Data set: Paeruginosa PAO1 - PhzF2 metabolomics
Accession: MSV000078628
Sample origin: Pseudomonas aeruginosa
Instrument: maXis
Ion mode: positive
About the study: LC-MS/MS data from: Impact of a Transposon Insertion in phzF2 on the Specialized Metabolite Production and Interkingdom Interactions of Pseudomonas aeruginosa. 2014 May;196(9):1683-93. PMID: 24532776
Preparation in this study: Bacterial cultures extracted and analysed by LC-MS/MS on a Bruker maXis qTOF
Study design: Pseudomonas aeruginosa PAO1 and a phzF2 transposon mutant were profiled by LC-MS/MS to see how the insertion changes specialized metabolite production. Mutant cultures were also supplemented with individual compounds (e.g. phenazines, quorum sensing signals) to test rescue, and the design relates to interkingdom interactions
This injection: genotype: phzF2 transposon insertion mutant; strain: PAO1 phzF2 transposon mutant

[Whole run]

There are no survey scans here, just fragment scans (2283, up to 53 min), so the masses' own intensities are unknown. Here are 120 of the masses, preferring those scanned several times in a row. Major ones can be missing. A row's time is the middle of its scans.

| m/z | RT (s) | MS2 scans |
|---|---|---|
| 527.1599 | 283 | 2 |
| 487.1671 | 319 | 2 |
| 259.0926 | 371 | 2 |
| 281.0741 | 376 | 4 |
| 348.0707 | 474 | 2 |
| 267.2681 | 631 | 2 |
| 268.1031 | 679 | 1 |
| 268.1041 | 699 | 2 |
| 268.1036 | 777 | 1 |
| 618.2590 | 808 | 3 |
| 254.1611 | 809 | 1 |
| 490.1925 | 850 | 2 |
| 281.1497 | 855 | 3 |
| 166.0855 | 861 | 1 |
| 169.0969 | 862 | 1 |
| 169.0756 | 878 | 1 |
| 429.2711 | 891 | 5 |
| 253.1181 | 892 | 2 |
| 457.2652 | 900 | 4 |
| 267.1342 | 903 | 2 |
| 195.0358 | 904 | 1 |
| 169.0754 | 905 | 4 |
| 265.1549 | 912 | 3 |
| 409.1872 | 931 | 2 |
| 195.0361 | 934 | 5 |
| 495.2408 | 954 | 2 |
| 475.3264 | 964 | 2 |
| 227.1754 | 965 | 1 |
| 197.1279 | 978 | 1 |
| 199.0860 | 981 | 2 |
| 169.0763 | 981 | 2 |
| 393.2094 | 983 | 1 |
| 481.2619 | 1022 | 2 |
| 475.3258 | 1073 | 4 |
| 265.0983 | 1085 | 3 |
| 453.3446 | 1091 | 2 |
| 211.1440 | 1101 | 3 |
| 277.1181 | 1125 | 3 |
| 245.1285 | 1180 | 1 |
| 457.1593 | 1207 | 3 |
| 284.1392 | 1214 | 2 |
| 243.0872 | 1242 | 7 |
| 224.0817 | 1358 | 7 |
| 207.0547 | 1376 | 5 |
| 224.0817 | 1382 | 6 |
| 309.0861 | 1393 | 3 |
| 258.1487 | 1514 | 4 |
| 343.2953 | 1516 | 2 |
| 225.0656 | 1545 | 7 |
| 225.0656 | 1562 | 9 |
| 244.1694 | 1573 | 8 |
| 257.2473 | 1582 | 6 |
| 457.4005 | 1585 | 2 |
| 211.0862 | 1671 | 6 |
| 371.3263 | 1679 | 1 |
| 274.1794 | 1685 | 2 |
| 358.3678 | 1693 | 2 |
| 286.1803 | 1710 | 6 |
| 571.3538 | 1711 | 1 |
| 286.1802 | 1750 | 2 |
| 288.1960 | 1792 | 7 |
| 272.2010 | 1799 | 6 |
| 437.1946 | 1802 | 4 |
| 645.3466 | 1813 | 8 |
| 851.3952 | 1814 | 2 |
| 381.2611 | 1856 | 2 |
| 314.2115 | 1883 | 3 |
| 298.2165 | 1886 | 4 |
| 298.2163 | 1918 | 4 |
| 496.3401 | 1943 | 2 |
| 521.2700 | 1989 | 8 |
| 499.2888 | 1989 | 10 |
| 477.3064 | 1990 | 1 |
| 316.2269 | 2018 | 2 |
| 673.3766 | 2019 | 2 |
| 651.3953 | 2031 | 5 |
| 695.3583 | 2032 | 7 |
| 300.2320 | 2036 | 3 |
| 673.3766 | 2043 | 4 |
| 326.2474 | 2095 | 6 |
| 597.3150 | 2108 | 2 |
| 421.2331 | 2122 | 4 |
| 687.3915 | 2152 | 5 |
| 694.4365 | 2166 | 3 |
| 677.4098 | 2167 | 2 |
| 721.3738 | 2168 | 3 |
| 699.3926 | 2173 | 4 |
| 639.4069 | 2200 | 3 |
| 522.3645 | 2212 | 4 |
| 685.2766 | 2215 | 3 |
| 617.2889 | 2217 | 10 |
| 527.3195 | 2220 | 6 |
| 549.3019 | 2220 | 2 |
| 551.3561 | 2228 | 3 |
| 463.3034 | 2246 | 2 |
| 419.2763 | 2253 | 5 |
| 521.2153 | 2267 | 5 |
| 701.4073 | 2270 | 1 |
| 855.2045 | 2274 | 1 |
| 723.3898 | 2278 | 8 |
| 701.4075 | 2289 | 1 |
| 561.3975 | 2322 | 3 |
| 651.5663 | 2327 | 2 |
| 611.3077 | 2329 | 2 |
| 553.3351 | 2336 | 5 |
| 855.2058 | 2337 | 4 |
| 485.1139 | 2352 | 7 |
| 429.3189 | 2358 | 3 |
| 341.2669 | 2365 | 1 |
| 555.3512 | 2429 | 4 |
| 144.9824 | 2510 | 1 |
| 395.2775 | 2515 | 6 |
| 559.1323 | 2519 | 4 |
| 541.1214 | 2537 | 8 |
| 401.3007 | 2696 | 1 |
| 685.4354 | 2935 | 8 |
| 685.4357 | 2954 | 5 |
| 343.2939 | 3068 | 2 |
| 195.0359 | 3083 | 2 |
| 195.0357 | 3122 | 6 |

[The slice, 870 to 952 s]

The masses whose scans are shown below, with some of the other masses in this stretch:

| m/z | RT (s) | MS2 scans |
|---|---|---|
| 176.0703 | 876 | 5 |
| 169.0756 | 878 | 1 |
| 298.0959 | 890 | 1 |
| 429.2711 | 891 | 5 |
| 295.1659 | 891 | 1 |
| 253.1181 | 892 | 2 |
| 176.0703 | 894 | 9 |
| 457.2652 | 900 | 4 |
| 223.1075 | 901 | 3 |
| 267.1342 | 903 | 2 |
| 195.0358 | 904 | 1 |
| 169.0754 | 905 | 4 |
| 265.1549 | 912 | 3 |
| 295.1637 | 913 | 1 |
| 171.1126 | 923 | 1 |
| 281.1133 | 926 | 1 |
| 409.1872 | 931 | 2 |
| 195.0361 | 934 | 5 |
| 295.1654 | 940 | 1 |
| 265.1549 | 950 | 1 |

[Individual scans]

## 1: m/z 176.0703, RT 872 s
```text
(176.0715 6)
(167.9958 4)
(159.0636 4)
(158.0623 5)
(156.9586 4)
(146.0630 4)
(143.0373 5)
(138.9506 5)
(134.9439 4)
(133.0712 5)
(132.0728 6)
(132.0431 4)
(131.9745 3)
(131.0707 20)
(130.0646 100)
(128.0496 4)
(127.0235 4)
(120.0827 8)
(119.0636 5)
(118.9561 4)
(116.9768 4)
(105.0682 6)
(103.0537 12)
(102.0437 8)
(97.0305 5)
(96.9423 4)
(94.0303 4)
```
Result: Precursor loses CH2O2 to 130.0646. C10H10NO2+; most likely C10H9NO2 as [M+H]+. No structure assigned. This scan alone may not settle the call. Estimated probability 0.87.
Possible structures for C10H9NO2 [M+H]+ (probability):
Indole-3-acetic acid, O=C(O)Cc1c[nH]c2ccccc12, p=8%
2-Methylquinoline-3,4-diol, Cc1nc2ccccc2c(O)c1O, p=4%
none of these, p=88%

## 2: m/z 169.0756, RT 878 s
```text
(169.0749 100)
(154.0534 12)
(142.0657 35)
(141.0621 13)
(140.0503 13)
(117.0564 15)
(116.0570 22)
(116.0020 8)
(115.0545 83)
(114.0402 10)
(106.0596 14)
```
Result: Assigned ions: 142.0657 C10H8N+, 140.0503 C10H6N+, 115.0545 C9H7+. Likely 5-Carboline, c1ccc2c(c1)[nH]c1ccncc12 or a close isomer (C11H8N2, [M+H]+). Estimated probability 0.72.

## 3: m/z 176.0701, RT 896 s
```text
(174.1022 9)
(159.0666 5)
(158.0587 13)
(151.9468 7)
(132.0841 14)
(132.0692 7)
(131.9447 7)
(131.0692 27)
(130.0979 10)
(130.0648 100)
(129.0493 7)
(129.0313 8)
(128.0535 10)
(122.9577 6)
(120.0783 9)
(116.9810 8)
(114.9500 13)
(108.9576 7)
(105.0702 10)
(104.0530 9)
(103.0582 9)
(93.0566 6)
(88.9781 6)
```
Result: Precursor loses H2O to 158.0587, CH2O2 to 130.0648. Best ion formula, uncertain: C10H10NO2+. Estimated probability 0.58.

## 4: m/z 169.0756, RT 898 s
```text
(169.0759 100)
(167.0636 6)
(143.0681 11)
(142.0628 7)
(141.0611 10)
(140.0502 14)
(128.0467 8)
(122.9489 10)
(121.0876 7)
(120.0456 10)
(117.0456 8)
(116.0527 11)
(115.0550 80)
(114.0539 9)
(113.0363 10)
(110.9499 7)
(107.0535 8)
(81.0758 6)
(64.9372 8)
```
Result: Formula candidates: C11H9N2+, score 0.17.

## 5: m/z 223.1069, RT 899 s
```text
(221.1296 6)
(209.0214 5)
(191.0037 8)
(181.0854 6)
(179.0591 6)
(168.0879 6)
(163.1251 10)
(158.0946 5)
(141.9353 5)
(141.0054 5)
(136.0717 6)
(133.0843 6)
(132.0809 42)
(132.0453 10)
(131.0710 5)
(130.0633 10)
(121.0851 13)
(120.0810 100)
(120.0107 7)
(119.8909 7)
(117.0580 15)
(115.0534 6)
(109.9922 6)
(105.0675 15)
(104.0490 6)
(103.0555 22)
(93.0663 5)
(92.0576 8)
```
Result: [M+H]+ of C11H14N2O3; a weak lead is Glycyl-phenylalanine, NCC(=O)NC(Cc1ccccc1)C(=O)O or something close to it. This scan alone may not settle the call. Estimated probability 0.69.

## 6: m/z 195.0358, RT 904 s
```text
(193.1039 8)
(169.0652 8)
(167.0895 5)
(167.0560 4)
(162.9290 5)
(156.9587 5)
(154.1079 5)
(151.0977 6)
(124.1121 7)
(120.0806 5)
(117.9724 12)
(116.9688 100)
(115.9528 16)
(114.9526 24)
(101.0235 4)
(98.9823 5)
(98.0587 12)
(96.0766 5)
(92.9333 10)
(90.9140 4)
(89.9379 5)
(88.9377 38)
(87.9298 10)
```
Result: Likely inorganic or metal-containing ion. Estimated probability 0.80.

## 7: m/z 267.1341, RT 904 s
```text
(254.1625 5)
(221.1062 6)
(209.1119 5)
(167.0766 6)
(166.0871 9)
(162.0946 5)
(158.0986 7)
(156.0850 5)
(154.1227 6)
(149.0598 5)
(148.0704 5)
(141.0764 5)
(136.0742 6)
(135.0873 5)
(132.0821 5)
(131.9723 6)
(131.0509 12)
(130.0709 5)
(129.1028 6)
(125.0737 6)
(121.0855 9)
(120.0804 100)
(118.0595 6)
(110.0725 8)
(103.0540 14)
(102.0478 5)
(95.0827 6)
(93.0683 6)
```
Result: Formula candidates: C13H19N2O4+, score 0.10.

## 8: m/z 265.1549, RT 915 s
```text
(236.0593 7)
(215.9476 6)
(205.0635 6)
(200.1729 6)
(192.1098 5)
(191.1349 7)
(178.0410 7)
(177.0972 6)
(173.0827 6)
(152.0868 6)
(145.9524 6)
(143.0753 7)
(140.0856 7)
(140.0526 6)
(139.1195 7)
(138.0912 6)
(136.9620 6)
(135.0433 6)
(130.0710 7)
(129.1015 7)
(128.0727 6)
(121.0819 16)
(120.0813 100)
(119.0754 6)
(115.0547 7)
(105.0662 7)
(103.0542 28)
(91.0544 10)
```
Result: Peaks explained: 120.0813 C8H10N+, 103.0542 C8H7+, 91.0544 C7H7+. C14H21N2O3+; most likely C14H20N2O3 as [M+H]+. No structure assigned. Estimated probability 0.78. Likely class: Carboxylic acids and derivatives.

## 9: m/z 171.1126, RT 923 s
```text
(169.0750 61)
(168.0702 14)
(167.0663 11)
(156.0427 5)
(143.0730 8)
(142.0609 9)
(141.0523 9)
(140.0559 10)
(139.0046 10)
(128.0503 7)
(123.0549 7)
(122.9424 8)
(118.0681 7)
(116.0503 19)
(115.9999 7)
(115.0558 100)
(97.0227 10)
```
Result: Unassigned.

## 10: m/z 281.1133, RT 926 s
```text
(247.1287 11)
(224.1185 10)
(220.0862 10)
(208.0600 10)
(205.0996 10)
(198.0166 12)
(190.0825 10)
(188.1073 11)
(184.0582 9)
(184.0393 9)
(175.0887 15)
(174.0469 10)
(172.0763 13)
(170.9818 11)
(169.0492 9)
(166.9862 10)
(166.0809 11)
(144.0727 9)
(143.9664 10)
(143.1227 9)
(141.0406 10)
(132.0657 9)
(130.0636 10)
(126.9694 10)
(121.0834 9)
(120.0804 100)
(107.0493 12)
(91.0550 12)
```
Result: Unassigned.

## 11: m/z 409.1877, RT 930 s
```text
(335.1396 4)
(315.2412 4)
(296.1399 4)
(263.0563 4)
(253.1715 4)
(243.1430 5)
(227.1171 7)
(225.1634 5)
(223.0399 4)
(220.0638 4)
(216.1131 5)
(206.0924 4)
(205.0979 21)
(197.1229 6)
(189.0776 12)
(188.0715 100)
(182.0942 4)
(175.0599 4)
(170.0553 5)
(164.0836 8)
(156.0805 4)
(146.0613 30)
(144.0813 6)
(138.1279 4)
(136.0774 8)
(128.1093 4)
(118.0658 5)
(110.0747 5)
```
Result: Best ion formula, uncertain: C22H25N4O4+. Estimated probability 0.63.

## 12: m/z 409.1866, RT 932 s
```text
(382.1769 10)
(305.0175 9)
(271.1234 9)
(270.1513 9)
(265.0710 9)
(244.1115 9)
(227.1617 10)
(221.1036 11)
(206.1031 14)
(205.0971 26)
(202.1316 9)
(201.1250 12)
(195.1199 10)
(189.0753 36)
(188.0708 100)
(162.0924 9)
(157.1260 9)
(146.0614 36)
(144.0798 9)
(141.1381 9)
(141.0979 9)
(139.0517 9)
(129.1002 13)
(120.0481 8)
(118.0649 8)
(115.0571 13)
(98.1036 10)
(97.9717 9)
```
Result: Precursor loses C8H13NO5 to 206.1031. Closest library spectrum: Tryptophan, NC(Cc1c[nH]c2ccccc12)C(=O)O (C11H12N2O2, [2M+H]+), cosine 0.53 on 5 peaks; too weak to name it.

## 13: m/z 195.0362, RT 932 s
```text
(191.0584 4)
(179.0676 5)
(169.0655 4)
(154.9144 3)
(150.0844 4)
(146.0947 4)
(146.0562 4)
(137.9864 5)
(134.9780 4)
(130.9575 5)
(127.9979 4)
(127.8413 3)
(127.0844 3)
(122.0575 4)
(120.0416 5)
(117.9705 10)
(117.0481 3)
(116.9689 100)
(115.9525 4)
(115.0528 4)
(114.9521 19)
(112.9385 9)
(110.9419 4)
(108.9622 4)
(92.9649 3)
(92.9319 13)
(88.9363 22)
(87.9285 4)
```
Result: Likely inorganic or metal-containing ion. Estimated probability 0.80.

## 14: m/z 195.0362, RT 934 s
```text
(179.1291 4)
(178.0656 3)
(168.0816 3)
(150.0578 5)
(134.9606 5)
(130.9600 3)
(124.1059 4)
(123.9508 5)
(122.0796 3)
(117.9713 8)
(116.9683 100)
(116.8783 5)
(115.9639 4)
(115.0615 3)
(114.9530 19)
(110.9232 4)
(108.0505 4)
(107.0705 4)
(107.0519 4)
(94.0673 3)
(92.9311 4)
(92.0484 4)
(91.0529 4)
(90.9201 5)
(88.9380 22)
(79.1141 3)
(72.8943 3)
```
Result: Likely inorganic or metal-containing ion. Estimated probability 0.80.

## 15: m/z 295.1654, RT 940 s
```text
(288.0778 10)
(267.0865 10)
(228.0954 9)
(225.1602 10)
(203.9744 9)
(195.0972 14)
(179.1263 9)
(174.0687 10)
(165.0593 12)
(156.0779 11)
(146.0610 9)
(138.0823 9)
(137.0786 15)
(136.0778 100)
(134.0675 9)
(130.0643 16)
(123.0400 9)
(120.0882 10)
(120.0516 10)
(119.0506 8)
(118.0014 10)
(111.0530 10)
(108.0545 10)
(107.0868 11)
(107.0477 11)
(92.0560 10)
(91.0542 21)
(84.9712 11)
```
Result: Not annotated.

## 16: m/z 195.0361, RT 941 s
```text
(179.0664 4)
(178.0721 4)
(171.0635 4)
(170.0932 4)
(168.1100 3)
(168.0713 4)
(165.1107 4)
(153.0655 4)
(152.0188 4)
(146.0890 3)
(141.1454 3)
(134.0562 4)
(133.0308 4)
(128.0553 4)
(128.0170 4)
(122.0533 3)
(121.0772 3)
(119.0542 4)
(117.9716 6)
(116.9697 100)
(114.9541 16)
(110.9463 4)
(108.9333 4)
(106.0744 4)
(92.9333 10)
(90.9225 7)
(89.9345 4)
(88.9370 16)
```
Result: Likely inorganic or metal-containing ion. This scan alone may not settle the call. Estimated probability 0.77.

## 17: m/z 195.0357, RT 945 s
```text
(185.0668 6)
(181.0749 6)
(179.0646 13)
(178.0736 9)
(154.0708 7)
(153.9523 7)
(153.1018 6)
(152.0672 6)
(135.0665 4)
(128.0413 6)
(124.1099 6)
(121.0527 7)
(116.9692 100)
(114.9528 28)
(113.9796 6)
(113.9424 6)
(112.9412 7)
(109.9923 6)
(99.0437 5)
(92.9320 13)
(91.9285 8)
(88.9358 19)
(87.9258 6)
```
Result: Likely inorganic or metal-containing ion. This scan alone may not settle the call. Estimated probability 0.77.

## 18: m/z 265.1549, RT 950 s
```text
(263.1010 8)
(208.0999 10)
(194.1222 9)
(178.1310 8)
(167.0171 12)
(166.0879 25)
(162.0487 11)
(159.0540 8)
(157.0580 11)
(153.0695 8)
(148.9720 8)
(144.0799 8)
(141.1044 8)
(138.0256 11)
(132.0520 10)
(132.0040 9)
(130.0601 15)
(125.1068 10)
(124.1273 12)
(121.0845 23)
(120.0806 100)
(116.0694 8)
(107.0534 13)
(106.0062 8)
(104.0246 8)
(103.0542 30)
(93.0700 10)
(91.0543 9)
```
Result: C14H21N2O3+; most likely C14H20N2O3 as [M+H]+. No structure assigned. Estimated probability 0.79. Likely class: Carboxylic acids and derivatives.

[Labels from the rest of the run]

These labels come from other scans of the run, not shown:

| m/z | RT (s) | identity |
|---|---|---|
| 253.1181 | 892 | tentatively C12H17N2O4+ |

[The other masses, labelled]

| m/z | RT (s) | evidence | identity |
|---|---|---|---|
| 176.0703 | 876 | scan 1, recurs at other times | probably C10H9NO2 [M+H]+ (perhaps background, or a peak's tail) |
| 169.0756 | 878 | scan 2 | likely 5-Carboline or an isomer, C11H8N2 [M+H]+ |
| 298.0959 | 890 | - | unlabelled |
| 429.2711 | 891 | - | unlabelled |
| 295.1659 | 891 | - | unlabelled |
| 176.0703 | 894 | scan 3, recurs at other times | tentatively C10H10NO2+ (perhaps background, or a peak's tail) |
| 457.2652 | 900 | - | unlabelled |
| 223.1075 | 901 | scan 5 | tentatively Glycyl-phenylalanine or an isomer, C11H14N2O3 [M+H]+ |
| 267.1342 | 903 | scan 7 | unlabelled |
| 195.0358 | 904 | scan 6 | probably an inorganic or metal-containing ion |
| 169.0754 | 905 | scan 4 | unlabelled |
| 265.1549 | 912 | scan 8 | probably C14H20N2O3 [M+H]+ |
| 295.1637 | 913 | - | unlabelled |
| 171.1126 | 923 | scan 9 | unlabelled |
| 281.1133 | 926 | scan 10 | unlabelled |
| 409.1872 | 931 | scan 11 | tentatively C22H25N4O4+ |
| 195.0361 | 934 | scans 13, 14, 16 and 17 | probably an inorganic or metal-containing ion |
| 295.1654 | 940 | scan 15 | unlabelled |
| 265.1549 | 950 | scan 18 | probably C14H20N2O3 [M+H]+ |